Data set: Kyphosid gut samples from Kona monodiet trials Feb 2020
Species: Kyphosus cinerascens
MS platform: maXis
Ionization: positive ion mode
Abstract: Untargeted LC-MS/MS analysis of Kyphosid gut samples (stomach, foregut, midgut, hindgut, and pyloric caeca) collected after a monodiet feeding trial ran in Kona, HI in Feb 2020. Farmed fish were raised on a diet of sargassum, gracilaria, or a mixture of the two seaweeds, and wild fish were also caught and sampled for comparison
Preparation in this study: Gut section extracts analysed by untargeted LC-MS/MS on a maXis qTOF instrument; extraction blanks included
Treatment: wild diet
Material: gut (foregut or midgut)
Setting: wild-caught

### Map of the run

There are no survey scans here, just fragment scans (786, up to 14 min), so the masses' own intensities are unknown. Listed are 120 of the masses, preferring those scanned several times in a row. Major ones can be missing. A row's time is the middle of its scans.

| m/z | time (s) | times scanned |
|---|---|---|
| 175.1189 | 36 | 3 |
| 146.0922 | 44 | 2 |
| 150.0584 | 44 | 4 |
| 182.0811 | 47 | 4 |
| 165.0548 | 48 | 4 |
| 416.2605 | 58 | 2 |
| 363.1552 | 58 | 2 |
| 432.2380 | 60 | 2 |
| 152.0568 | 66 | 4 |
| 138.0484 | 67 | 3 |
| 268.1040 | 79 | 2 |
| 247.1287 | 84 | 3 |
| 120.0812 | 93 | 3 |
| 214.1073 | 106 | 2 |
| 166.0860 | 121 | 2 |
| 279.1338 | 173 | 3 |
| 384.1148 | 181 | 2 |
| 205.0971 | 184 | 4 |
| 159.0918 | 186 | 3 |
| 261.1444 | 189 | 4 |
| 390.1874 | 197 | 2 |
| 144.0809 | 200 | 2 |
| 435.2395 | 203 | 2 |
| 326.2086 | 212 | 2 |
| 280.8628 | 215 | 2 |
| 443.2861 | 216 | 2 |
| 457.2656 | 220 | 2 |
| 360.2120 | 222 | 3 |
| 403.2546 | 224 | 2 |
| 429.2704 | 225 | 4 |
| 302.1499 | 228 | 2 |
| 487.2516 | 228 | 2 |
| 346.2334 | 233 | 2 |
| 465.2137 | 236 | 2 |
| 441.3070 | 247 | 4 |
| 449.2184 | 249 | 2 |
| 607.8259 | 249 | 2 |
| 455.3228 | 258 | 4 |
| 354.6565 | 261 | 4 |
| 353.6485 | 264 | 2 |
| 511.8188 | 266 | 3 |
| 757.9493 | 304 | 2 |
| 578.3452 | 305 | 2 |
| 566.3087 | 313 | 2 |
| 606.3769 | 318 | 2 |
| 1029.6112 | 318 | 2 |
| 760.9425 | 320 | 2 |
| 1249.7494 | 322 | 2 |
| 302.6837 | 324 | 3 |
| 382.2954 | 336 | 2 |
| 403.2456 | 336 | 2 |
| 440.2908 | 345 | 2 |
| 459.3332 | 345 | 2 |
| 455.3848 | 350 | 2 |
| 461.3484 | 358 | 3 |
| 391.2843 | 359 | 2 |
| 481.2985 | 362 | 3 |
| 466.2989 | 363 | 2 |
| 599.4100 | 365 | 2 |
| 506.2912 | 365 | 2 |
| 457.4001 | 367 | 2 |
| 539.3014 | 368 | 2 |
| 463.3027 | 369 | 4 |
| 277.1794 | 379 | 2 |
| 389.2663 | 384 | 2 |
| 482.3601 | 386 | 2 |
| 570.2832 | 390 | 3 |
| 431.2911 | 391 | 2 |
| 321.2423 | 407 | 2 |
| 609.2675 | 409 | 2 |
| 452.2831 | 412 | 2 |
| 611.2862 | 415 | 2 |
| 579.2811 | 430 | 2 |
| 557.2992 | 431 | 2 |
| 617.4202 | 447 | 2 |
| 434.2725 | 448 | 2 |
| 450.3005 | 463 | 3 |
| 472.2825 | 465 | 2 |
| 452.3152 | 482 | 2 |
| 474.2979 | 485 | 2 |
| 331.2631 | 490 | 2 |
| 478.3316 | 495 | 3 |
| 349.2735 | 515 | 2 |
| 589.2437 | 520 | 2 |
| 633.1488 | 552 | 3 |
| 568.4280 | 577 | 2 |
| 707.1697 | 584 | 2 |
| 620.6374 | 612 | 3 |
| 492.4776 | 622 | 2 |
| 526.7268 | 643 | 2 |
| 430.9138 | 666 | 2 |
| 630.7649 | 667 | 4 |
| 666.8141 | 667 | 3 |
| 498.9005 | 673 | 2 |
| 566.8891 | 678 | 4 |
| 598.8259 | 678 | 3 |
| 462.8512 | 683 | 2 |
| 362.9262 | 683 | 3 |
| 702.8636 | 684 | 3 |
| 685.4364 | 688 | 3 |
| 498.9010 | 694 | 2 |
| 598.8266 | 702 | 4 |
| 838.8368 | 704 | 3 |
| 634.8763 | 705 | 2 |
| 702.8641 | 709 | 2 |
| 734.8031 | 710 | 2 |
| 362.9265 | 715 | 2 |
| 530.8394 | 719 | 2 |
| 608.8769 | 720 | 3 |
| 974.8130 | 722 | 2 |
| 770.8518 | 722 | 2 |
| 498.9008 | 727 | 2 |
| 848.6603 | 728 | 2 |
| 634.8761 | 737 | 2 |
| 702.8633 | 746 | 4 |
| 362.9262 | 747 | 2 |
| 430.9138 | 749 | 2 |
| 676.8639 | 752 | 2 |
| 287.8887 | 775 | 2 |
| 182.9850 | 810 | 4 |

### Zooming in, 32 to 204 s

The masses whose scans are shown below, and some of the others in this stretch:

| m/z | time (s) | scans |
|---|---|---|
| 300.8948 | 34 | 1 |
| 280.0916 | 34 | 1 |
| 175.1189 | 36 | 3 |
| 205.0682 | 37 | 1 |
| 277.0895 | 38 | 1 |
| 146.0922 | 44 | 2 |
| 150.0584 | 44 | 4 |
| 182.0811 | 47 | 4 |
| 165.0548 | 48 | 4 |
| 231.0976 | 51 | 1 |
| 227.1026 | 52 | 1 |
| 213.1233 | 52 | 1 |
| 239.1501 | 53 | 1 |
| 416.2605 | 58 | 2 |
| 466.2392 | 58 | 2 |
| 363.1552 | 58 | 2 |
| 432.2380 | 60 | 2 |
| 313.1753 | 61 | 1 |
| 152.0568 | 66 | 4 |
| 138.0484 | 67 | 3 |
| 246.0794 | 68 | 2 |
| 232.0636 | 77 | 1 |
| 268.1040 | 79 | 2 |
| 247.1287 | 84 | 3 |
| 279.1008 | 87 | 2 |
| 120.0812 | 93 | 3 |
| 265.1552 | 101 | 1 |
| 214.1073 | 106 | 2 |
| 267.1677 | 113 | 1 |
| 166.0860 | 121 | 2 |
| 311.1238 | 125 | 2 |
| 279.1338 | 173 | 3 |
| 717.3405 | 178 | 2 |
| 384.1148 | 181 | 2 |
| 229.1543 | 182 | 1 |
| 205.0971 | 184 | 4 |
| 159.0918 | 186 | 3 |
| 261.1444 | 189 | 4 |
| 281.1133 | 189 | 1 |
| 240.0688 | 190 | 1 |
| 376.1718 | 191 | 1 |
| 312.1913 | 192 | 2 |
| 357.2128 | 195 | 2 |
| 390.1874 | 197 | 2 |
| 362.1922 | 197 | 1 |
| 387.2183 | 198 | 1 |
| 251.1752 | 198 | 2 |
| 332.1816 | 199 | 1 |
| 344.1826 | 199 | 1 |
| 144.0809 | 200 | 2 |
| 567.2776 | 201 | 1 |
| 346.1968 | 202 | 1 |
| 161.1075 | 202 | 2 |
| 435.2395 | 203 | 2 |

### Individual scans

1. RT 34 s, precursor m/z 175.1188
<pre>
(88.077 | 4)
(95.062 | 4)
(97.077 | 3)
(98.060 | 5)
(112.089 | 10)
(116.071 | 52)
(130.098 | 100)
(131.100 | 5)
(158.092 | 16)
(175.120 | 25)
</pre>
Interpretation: Arginine, NC(N)=NCCCC(N)C(=O)O; C6H14N4O2, [M+H]+. No standard was run. Confidence 0.91. Likely class: Carboxylic acids and derivatives.
Assigned peaks: 98.060 C5H8NO+ | 116.071 C5H10NO2+ (*CCCC(N)C(=O)O) | 130.098 C5H12N3O+ | 158.092 C6H12N3O2+ | 175.120 C6H15N4O2+ (precursor)
Structure candidates for C6H14N4O2 [M+H]+, most likely first: Arginine, NC(N)=NCCCC(N)C(=O)O 91% | none of these 9%

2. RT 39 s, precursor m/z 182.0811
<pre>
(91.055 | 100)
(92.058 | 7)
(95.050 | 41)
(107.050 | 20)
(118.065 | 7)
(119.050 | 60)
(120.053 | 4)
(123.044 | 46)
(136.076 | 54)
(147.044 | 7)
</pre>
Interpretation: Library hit: Tyrosine; C9H11NO3; [M+H]+; c1cc(O)ccc1CC(N)C(=O)O.
Assigned peaks: 91.055 C7H7+ benzyl/tropylium | 95.050 C6H7O+ (*c1ccc(O)cc1) | 107.050 C7H7O+ hydroxybenzyl | 118.065 C8H8N+ | 119.050 C8H7O+ | 123.044 C7H7O2+ | 136.076 C8H10NO+ tyrosine immonium | 147.044 C9H7O2+

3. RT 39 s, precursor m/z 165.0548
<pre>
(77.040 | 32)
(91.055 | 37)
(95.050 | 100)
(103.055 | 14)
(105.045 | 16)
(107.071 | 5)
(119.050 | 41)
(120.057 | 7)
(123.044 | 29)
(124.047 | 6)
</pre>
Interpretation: The ion is C9H9O3+. Confidence 1.00.
Assigned peaks: 91.055 C7H7+ | 95.050 C6H7O+ | 103.055 C8H7+ | 119.050 C8H7O+ | 123.044 C7H7O2+

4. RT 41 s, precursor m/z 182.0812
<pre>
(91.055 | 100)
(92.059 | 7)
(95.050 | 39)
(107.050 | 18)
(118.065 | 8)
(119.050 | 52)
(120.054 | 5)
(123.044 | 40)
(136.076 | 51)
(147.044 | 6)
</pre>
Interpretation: Tyrosine, C9H11NO3, [M+H]+, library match (level 2). SMILES NC(Cc1ccc(O)cc1)C(=O)O Stereochemistry is not determined.
Assigned peaks: 91.055 C7H7+ benzyl/tropylium | 95.050 C6H7O+ (*c1ccc(O)cc1) | 107.050 C7H7O+ hydroxybenzyl | 118.065 C8H8N+ | 119.050 C8H7O+ | 123.044 C7H7O2+ | 136.076 C8H10NO+ tyrosine immonium | 147.044 C9H7O2+

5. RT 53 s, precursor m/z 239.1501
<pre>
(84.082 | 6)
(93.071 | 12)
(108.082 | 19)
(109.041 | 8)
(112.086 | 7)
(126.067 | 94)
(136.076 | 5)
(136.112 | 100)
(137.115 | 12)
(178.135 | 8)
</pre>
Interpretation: Ion formula probably C11H19N4O2+. Confidence 0.54.
Assigned peaks: 84.082 C5H10N+ | 93.071 C7H9+ | 108.082 C7H10N+ | 109.041 C5H5N2O+ | 112.086 C5H10N3+ | 126.067 C5H8N3O+ | 136.076 C8H10NO+ | 136.112 C9H14N+ | 178.135 C10H16N3+

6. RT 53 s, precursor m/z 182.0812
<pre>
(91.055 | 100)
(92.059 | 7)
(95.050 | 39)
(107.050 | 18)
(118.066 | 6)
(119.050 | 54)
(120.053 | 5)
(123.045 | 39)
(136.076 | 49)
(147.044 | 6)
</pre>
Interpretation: C9H11NO3, seen as [M+H]+. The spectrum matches Tyrosine, c1cc(O)ccc1CC(N)C(=O)O (MSI level 2). No standard was run, so an isomer is possible.
Assigned peaks: 91.055 C7H7+ benzyl/tropylium | 95.050 C6H7O+ (*c1ccc(O)cc1) | 107.050 C7H7O+ hydroxybenzyl | 118.066 C8H8N+ | 119.050 C8H7O+ | 123.045 C7H7O2+ | 136.076 C8H10NO+ tyrosine immonium | 147.044 C9H7O2+

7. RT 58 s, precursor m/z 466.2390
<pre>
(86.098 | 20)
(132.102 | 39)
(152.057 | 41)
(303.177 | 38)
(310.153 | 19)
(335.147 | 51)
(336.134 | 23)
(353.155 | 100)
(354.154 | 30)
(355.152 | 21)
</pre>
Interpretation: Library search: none. Formula: undetermined. Small ions: 132.102 C6H14NO2+.

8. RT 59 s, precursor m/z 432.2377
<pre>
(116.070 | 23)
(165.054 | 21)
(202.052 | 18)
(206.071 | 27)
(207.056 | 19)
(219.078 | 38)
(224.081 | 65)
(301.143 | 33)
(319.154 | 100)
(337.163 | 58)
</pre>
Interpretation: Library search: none. Formula: undetermined.

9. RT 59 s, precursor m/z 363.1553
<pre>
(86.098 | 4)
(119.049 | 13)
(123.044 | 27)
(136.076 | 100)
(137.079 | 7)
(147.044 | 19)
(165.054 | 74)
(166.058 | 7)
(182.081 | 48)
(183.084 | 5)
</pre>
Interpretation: The ion is C18H23N2O6+. Confidence 1.00. Likely class: Carboxylic acids and derivatives.
Assigned peaks: 119.049 C8H7O+ | 123.044 C7H7O2+ | 136.076 C8H10NO+ | 147.044 C9H7O2+ | 165.054 C9H9O3+ | 182.081 C9H12NO3+

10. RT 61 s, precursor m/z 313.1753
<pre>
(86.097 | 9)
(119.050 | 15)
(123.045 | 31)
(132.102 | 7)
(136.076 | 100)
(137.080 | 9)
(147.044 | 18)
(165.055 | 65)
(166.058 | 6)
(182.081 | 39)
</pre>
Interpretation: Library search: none. Formula: undetermined. Small ions: 136.076 C8H10NO+, 132.102 C6H14NO2+, 123.045 C7H7O2+. Often a marker: 136.076 (tyrosine immonium); isomers are possible.

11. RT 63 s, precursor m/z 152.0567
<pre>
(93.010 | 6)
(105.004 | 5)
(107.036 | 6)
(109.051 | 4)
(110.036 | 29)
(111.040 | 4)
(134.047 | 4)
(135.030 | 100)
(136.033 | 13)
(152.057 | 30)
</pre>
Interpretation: Putatively guanine (C5H5N5O, [M+H]+): c12nc[nH]c1c(=O)nc(N)[nH]2 The spectrum does not separate it from Isoguanine (Nc1nc(=O)[nH]c2nc[nH]c12).
Assigned peaks: 109.051 C4H5N4+ | 110.036 C4H4N3O+ | 134.047 C5H4N5+ | 135.030 C5H3N4O+ | 152.057 C5H6N5O+ (precursor)

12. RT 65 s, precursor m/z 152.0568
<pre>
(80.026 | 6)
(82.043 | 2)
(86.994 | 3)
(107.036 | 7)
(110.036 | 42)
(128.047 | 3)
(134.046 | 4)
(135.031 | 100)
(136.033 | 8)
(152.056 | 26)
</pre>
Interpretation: guanine, C5H5N5O, [M+H]+, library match (level 2). SMILES Nc1nc(=O)c2[nH]cnc2[nH]1 Alternative with the same formula: Isoguanine (Nc1nc(=O)[nH]c2nc[nH]c12).
Assigned peaks: 110.036 C4H4N3O+ | 134.046 C5H4N5+ | 135.031 C5H3N4O+ | 152.056 C5H6N5O+ (precursor)

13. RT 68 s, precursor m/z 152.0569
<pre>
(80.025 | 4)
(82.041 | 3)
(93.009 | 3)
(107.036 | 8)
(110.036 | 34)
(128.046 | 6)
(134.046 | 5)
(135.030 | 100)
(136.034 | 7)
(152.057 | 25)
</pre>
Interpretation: Putatively guanine (C5H5N5O, [M+H]+): [nH]1c(N)nc(=O)c2[nH]cnc12 Alternative with the same formula: Isoguanine (Nc1nc(=O)[nH]c2nc[nH]c12).
Assigned peaks: 110.036 C4H4N3O+ | 134.046 C5H4N5+ | 135.030 C5H3N4O+ | 152.057 C5H6N5O+ (precursor)

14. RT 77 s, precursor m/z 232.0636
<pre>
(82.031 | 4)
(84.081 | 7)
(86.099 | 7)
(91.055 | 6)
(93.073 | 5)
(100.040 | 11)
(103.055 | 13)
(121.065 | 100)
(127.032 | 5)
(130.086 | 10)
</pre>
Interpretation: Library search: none. Ranked ion formulas (unconfirmed): C9H14NO4S+ 0.88. If right, neutral C9H13NO4S, [M+H]+. If C9H14NO4S+: peaks explained: 130.086 C6H12NO2+, 121.065 C8H9O+, 103.055 C8H7+, 100.040 C4H6NO2+, 91.055 C7H7+, 84.081 C5H10N+.

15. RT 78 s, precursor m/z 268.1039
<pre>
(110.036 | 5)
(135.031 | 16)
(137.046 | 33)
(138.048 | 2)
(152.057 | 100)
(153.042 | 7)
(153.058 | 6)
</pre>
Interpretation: Tentatively 2'-Deoxyguanosine, N=c1nc(O)c2ncn(C3CC(O)C(CO)O3)c2[nH]1 (C10H13N5O4, [M+H]+). Confidence 0.56.
Assigned peaks: 110.036 C4H4N3O+ | 135.031 C5H3N4O+ | 137.046 C5H5N4O+ | 152.057 C5H6N5O+
Structure candidates for C10H13N5O4 [M+H]+, most likely first: 2'-Deoxyguanosine, N=c1nc(O)c2ncn(C3CC(O)C(CO)O3)c2[nH]1 56% | none of these 44%

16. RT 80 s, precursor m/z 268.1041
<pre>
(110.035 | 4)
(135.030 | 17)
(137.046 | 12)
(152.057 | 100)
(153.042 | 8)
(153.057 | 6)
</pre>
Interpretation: Neutral formula C10H13N5O4 ([M+H]+); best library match 2'-Deoxyguanosine, SMILES Nc1nc(=O)c2ncn(C3CC(O)C(CO)O3)c2[nH]1.
Assigned peaks: 110.035 C4H4N3O+ | 135.030 C5H3N4O+ | 152.057 C5H6N5O+ protonated guanine

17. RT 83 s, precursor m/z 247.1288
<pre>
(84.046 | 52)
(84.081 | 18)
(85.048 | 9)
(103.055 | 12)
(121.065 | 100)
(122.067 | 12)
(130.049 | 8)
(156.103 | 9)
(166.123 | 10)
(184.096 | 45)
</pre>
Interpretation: Ion C10H19N2O5+, likely [M+H]+ of C10H18N2O5; structure open. Confidence 0.96. Likely class: Carboxylic acids and derivatives.
Assigned peaks: 84.081 C5H10N+ | 103.055 C8H7+ | 121.065 C8H9O+ | 130.049 C5H8NO3+ | 184.096 C9H14NO3+
Structure candidates for C10H18N2O5 [M+H]+, most likely first: gamma-glutamylvaline, CC(C)C(NC(=O)CCC(N)C(=O)O)C(=O)O 24% | none of these 76%

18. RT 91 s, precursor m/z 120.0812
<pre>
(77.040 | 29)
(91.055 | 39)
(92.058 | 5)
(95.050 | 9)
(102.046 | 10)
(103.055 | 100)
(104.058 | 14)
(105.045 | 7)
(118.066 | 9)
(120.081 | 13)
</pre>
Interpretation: The ion is C8H10N+. May be an in-source fragment. Confidence 1.00.
Assigned peaks: 91.055 C7H7+ | 103.055 C8H7+ | 120.081 C8H10N+ (precursor)

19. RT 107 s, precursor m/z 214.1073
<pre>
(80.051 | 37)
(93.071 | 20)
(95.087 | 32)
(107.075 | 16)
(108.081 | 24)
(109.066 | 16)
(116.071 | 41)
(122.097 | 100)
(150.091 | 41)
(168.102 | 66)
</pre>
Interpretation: [M+H]+ of C10H15NO4; a weak lead is kainic acid, C=C(C)C1CNC(C(=O)O)C1CC(=O)O or something close to it. Confidence 0.68.
Assigned peaks: 93.071 C7H9+ | 95.087 C7H11+ | 108.081 C7H10N+ | 109.066 C7H9O+ | 116.071 C5H10NO2+ | 122.097 C8H12N+ | 150.091 C9H12NO+ | 168.102 C9H14NO2+
Structure candidates for C10H15NO4 [M+H]+, most likely first: kainic acid, C=C(C)C1CNC(C(=O)O)C1CC(=O)O 40% | CC1(C)OC(=O)CC2C(C(=O)O)NCC21 16% | C=C(C)C1CNC(CC(=O)O)(C(=O)O)C1 7% | none of these 37%

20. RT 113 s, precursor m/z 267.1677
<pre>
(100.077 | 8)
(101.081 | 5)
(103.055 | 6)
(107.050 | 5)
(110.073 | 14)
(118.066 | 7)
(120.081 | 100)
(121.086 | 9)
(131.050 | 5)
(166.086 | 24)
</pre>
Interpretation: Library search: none. Formula: undetermined.

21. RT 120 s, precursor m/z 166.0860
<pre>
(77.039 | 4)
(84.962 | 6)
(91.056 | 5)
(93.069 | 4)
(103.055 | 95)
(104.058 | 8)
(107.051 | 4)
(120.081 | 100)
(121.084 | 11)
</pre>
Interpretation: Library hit: Phenylalanine; C9H11NO2; [M+H]+; c1ccccc1CC(N)C(=O)O.
Assigned peaks: 93.069 C7H9+ (*Cc1ccccc1) | 103.055 C8H7+ | 120.081 C8H10N+ phenylalanine immonium

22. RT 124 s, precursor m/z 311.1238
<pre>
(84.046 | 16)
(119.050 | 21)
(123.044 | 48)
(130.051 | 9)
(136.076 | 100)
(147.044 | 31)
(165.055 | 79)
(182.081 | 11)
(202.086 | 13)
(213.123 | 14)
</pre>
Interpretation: [M+H]+ of Glutamyltyrosine (C14H18N2O6); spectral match. NC(CCC(=O)NC(Cc1ccc(O)cc1)C(=O)O)C(=O)O Isomers are not excluded.
Assigned peaks: 123.044 C7H7O2+ | 130.051 C5H8NO3+ (*C(=O)CCC(N)C(=O)O) | 136.076 C8H10NO+ tyrosine immonium | 147.044 C9H7O2+ | 165.055 C9H9O3+ (*C(Cc1ccc(O)cc1)C(=O)O) | 182.081 C9H12NO3+ (*NC(Cc1ccc(O)cc1)C(=O)O) | 202.086 C12H12NO2+

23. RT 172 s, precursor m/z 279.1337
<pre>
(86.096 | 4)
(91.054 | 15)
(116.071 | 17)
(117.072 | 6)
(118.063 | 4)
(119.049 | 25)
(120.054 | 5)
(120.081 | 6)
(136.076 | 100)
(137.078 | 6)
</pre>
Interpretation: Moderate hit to tyrosyl-proline, NC(Cc1ccc(O)cc1)C(=O)N1CCCC1C(=O)O; C14H18N2O4 as [M+H]+. The formula is firmer than the structure.
Assigned peaks: 86.096 C5H12N+ | 91.054 C7H7+ | 116.071 C5H10NO2+ | 119.049 C8H7O+ | 120.081 C8H10N+ | 136.076 C8H10NO+

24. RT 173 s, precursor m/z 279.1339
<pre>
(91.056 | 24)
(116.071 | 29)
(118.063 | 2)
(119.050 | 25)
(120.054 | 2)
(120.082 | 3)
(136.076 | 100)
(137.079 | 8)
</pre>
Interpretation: tyrosyl-proline, NC(Cc1ccc(O)cc1)C(=O)N1CCCC1C(=O)O or a close isomer (C14H18N2O4, [M+H]+). Confidence 0.96.
Assigned peaks: 116.071 C5H10NO2+ | 119.050 C8H7O+ | 136.076 C8H10NO+

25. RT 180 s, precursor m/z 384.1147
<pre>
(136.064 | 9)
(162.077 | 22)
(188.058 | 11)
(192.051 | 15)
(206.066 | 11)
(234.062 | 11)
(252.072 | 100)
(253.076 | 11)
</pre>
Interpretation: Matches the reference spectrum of S-N6-succinyladenosine. Formula C14H17N5O8, ion [M+H]+, structure O=C(O)CC(Nc1ncnc2c1ncn2C1OC(CO)C(O)C1O)C(=O)O.
Assigned peaks: 188.058 C10H8N2O2+• | 206.066 C7H12NO6+

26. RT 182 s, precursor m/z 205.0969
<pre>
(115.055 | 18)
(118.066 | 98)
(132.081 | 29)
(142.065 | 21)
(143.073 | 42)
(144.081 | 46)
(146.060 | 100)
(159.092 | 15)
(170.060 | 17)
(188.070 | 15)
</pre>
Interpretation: Putatively Tryptophan (C11H12N2O2, [M+H]+): NC(Cc1c[nH]c2ccccc12)C(=O)O.
Assigned peaks: 115.055 C9H7+ | 118.066 C8H8N+ (*c1c[nH]c2ccccc12) | 132.081 C9H10N+ (*Cc1c[nH]c2ccccc12) | 142.065 C10H8N+ | 143.073 C10H9N+• | 144.081 C10H10N+ | 146.060 C9H8NO+ | 159.092 C10H11N2+ tryptophan immonium | 170.060 C11H8NO+ | 188.070 C11H10NO2+

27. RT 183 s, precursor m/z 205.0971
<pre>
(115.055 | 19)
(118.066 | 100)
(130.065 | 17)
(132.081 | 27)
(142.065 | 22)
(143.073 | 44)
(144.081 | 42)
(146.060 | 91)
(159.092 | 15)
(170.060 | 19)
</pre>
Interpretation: C11H12N2O2, seen as [M+H]+. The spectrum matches Tryptophan, NC(Cc1c[nH]c2ccccc12)C(=O)O (MSI level 2).
Assigned peaks: 115.055 C9H7+ | 118.066 C8H8N+ (*c1c[nH]c2ccccc12) | 130.065 C9H8N+ indolylmethyl (quinolinium) | 132.081 C9H10N+ (*Cc1c[nH]c2ccccc12) | 142.065 C10H8N+ | 143.073 C10H9N+• | 144.081 C10H10N+ | 146.060 C9H8NO+ | 159.092 C10H11N2+ tryptophan immonium | 170.060 C11H8NO+

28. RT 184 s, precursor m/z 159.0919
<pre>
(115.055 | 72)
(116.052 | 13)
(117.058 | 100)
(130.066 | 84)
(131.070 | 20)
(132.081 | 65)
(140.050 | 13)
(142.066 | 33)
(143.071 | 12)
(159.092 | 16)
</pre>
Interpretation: Ion C10H11N2+, likely [M+H]+ of C10H10N2; structure open. Confidence 0.94.
Assigned peaks: 115.055 C9H7+ | 117.058 C8H7N+• | 130.066 C9H8N+ | 132.081 C9H10N+ | 142.066 C10H8N+ | 159.092 C10H11N2+ (precursor)
Structure candidates for C10H10N2 [M+H]+, most likely first: 1,2,3,4-tetrahydropyrrolo[2,3-b]indole, c1ccc2c3c([nH]c2c1)NCC3 39% | 3-(aziridin-2-yl)-1H-indole, c1ccc2c(C3CN3)c[nH]c2c1 10% | 2-(1H-indol-3-yl)ethanimine, N=CCc1c[nH]c2ccccc12 6% | none of these 45%

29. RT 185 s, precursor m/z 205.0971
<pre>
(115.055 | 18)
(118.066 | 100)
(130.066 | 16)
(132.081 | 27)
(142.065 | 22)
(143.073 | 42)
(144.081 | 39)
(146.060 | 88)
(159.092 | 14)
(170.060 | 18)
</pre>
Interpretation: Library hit: Tryptophan; C11H12N2O2; [M+H]+; NC(Cc1c[nH]c2ccccc12)C(=O)O.
Assigned peaks: 115.055 C9H7+ | 118.066 C8H8N+ (*c1c[nH]c2ccccc12) | 130.066 C9H8N+ indolylmethyl (quinolinium) | 132.081 C9H10N+ (*Cc1c[nH]c2ccccc12) | 142.065 C10H8N+ | 143.073 C10H9N+• | 144.081 C10H10N+ | 146.060 C9H8NO+ | 159.092 C10H11N2+ tryptophan immonium | 170.060 C11H8NO+

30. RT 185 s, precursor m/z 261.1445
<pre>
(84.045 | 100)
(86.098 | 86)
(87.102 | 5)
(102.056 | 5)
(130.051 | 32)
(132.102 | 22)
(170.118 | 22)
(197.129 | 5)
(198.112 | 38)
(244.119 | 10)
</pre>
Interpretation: gamma-Glutamylleucine, CC(C)CC(NC(=O)CCC(N)C(=O)O)C(=O)O or a close isomer (C11H20N2O5, [M+H]+). Confidence 0.90. Likely class: Carboxylic acids and derivatives.
Assigned peaks: 84.045 C4H6NO+ | 86.098 C5H12N+ | 102.056 C4H8NO2+ | 130.051 C5H8NO3+ | 132.102 C6H14NO2+ | 170.118 C9H16NO2+ | 197.129 C10H17N2O2+ | 198.112 C10H16NO3+ | 244.119 C11H18NO5+
Structure candidates for C11H20N2O5 [M+H]+, most likely first: gamma-Glutamylleucine, CC(C)CC(NC(=O)CCC(N)C(=O)O)C(=O)O 47% | gamma-Glu-Ile, CCC(C)C(NC(=O)CCC(N)C(=O)O)C(=O)O 5% | CC(C)CC(NC(CCC(N)=O)C(=O)O)C(=O)O 4% | Glu-Leu, CC(C)CC(NC(=O)C(N)CCC(=O)O)C(=O)O 3% | none of these 41%

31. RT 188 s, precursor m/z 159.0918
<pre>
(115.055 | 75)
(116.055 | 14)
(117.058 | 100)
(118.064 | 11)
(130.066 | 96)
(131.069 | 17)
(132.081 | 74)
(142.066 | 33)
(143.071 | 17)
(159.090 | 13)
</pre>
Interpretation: Ion C10H11N2+, likely [M+H]+ of C10H10N2; structure open. Confidence 0.94.
Assigned peaks: 115.055 C9H7+ | 117.058 C8H7N+• | 130.066 C9H8N+ | 132.081 C9H10N+ | 142.066 C10H8N+
Structure candidates for C10H10N2 [M+H]+, most likely first: 1,2,3,4-tetrahydropyrrolo[2,3-b]indole, c1ccc2c3c([nH]c2c1)NCC3 39% | 3-(aziridin-2-yl)-1H-indole, c1ccc2c(C3CN3)c[nH]c2c1 10% | 2-(1H-indol-3-yl)ethanimine, N=CCc1c[nH]c2ccccc12 6% | none of these 45%

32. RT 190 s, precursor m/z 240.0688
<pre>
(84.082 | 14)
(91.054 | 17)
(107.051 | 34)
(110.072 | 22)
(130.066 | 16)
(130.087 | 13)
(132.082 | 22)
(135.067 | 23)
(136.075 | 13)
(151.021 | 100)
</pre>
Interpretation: Ion formula probably C11H14NO3S+. The call may need more than this one scan. Confidence 0.82.
Assigned peaks: 84.082 C5H10N+ | 91.054 C7H7+ | 130.066 C9H8N+ | 132.082 C9H10N+ | 136.075 C8H10NO+ | 151.021 C8H7OS+
Structure candidates for C11H13NO3S [M+H]+, most likely first: O=C(O)C1CSC(Cc2ccc(O)cc2)N1 (in silico) 12% | none of these 88%

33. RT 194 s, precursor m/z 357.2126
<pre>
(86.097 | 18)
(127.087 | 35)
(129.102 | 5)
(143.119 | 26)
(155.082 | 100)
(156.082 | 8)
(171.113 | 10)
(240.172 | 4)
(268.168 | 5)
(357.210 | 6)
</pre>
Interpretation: Ion C16H29N4O5+, likely [M+H]+ of C16H28N4O5; structure open. Confidence 0.97.
Assigned peaks: 86.097 C5H12N+ | 127.087 C6H11N2O+ | 129.102 C6H13N2O+ | 143.119 C7H15N2O+ | 155.082 C7H11N2O2+ | 171.113 C8H15N2O2+ | 240.172 C12H22N3O2+
Structure candidates for C16H28N4O5 [M+H]+, most likely first: CC(C)CC(NC(=O)CNC(=O)C1CCCN1)C(=O)NC(C)C(=O)O (in silico) 9% | CCC(C)C(NC(=O)CNC(=O)C1CCCN1)C(=O)NC(C)C(=O)O (in silico) 8% | none of these 83%

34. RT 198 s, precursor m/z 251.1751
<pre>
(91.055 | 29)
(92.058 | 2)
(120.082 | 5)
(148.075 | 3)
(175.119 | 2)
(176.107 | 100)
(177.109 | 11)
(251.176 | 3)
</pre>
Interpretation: Ion C14H23N2O2+, likely [M+H]+ of C14H22N2O2; structure open. Confidence 0.99.
Assigned peaks: 91.055 C7H7+ | 120.082 C8H10N+ | 176.107 C11H14NO+ | 251.176 C14H23N2O2+ (precursor)

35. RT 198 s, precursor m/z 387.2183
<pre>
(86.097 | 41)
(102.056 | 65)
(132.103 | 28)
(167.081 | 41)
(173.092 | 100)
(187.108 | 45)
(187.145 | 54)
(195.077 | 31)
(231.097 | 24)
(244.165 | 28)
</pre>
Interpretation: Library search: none. Formula: undetermined. Small ions: 173.092 C7H13N2O3+, 102.056 C4H8NO2+.

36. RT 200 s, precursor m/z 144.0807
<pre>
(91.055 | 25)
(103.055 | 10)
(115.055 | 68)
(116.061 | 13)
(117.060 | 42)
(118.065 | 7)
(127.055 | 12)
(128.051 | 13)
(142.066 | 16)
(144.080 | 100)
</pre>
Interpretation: The ion is C10H10N+. Confidence 1.00.
Assigned peaks: 91.055 C7H7+ | 103.055 C8H7+ | 115.055 C9H7+ | 127.055 C10H7+ | 128.051 C9H6N+ | 144.080 C10H10N+ (precursor)

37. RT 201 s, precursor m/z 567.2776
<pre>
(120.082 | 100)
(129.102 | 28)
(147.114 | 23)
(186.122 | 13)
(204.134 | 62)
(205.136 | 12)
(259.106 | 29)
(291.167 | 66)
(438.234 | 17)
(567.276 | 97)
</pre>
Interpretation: Ion formula probably C25H39N6O9+. Confidence 0.58.
Assigned peaks: 120.082 C8H10N+ | 129.102 C6H13N2O+ | 147.114 C6H15N2O2+ | 291.167 C11H23N4O5+ | 567.276 C25H39N6O9+ (precursor)

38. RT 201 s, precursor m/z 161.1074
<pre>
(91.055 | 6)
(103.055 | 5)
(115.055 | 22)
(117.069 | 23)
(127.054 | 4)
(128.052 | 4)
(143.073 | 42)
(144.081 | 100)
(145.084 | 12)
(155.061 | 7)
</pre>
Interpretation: [M+H]+ of C10H12N2, probably Tryptamine, NCCc1c[nH]c2ccccc12. Confidence 0.83. Likely class: Indoles and derivatives.
Assigned peaks: 91.055 C7H7+ | 103.055 C8H7+ | 115.055 C9H7+ | 143.073 C10H9N+• | 144.081 C10H10N+
Structure candidates for C10H12N2 [M+H]+, most likely first: Tryptamine, NCCc1c[nH]c2ccccc12 83% | none of these 17%

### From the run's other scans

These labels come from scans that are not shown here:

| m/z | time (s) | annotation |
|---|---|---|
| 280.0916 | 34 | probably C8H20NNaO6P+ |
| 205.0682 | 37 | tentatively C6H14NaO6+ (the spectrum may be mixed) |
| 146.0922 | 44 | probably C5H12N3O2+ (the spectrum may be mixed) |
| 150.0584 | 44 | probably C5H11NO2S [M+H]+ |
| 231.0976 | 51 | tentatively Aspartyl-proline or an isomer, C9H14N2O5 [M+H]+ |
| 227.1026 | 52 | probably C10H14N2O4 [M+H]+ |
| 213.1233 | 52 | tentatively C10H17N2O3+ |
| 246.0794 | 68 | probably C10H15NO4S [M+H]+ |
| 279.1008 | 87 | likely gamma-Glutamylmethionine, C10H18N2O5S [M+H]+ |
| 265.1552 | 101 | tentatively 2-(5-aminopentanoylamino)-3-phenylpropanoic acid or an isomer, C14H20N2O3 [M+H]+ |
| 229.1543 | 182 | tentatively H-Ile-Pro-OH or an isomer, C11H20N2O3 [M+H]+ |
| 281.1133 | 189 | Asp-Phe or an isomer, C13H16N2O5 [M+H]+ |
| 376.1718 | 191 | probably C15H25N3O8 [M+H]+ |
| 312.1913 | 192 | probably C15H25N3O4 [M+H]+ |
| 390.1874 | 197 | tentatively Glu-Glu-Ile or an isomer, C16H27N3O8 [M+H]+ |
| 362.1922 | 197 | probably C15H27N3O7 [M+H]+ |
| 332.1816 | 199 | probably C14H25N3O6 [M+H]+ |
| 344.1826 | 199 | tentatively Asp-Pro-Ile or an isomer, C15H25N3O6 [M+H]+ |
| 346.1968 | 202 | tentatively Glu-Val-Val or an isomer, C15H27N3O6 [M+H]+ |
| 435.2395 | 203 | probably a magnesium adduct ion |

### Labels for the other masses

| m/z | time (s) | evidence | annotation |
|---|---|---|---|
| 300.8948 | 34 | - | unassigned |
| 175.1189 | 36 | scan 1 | Arginine, C6H14N4O2 [M+H]+ |
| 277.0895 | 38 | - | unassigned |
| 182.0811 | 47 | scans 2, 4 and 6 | putatively Tyrosine, C9H11NO3 [M+H]+ |
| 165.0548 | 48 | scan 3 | C9H9O3+ |
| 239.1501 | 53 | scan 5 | tentatively C11H19N4O2+ |
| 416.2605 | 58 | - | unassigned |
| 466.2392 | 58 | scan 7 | unassigned |
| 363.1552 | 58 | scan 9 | C18H23N2O6+ |
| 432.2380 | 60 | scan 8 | unassigned |
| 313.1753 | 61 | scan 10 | unassigned |
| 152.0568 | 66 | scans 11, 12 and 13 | putatively guanine or an isomer, C5H5N5O [M+H]+ |
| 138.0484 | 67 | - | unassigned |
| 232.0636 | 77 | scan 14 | unassigned |
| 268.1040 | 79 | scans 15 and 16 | putatively 2'-Deoxyguanosine, C10H13N5O4 [M+H]+ |
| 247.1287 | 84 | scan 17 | probably C10H18N2O5 [M+H]+ |
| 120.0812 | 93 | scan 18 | C8H10N+ |
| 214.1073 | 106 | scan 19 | tentatively kainic acid or an isomer, C10H15NO4 [M+H]+ |
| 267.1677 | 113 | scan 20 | unassigned |
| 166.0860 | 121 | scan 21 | putatively Phenylalanine, C9H11NO2 [M+H]+ |
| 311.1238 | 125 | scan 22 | putatively Glutamyltyrosine, C14H18N2O6 [M+H]+ |
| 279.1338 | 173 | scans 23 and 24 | tyrosyl-proline or an isomer, C14H18N2O4 [M+H]+ |
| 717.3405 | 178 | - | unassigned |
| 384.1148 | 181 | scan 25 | putatively S-N6-succinyladenosine, C14H17N5O8 [M+H]+ |
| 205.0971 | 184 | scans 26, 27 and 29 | putatively Tryptophan, C11H12N2O2 [M+H]+ |
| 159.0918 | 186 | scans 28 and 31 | probably C10H10N2 [M+H]+ |
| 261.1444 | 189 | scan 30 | gamma-Glutamylleucine or an isomer, C11H20N2O5 [M+H]+ |
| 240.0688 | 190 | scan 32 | tentatively C11H14NO3S+ |
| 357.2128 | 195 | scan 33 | probably C16H28N4O5 [M+H]+ |
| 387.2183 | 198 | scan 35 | unassigned |
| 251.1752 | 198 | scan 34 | probably C14H22N2O2 [M+H]+ |
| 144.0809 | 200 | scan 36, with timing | probably [M+H-NH3]+ of the molecule that gives 161.1075 (likely Tryptamine) |
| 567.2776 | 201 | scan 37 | tentatively C25H39N6O9+ |
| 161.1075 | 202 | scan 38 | likely Tryptamine, C10H12N2 [M+H]+ |

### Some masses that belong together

- At 202 s, 2 masses probably come from one molecule, likely Tryptamine (C10H12N2): 161.1075 [M+H]+ and 144.0809 [M+H-NH3]+.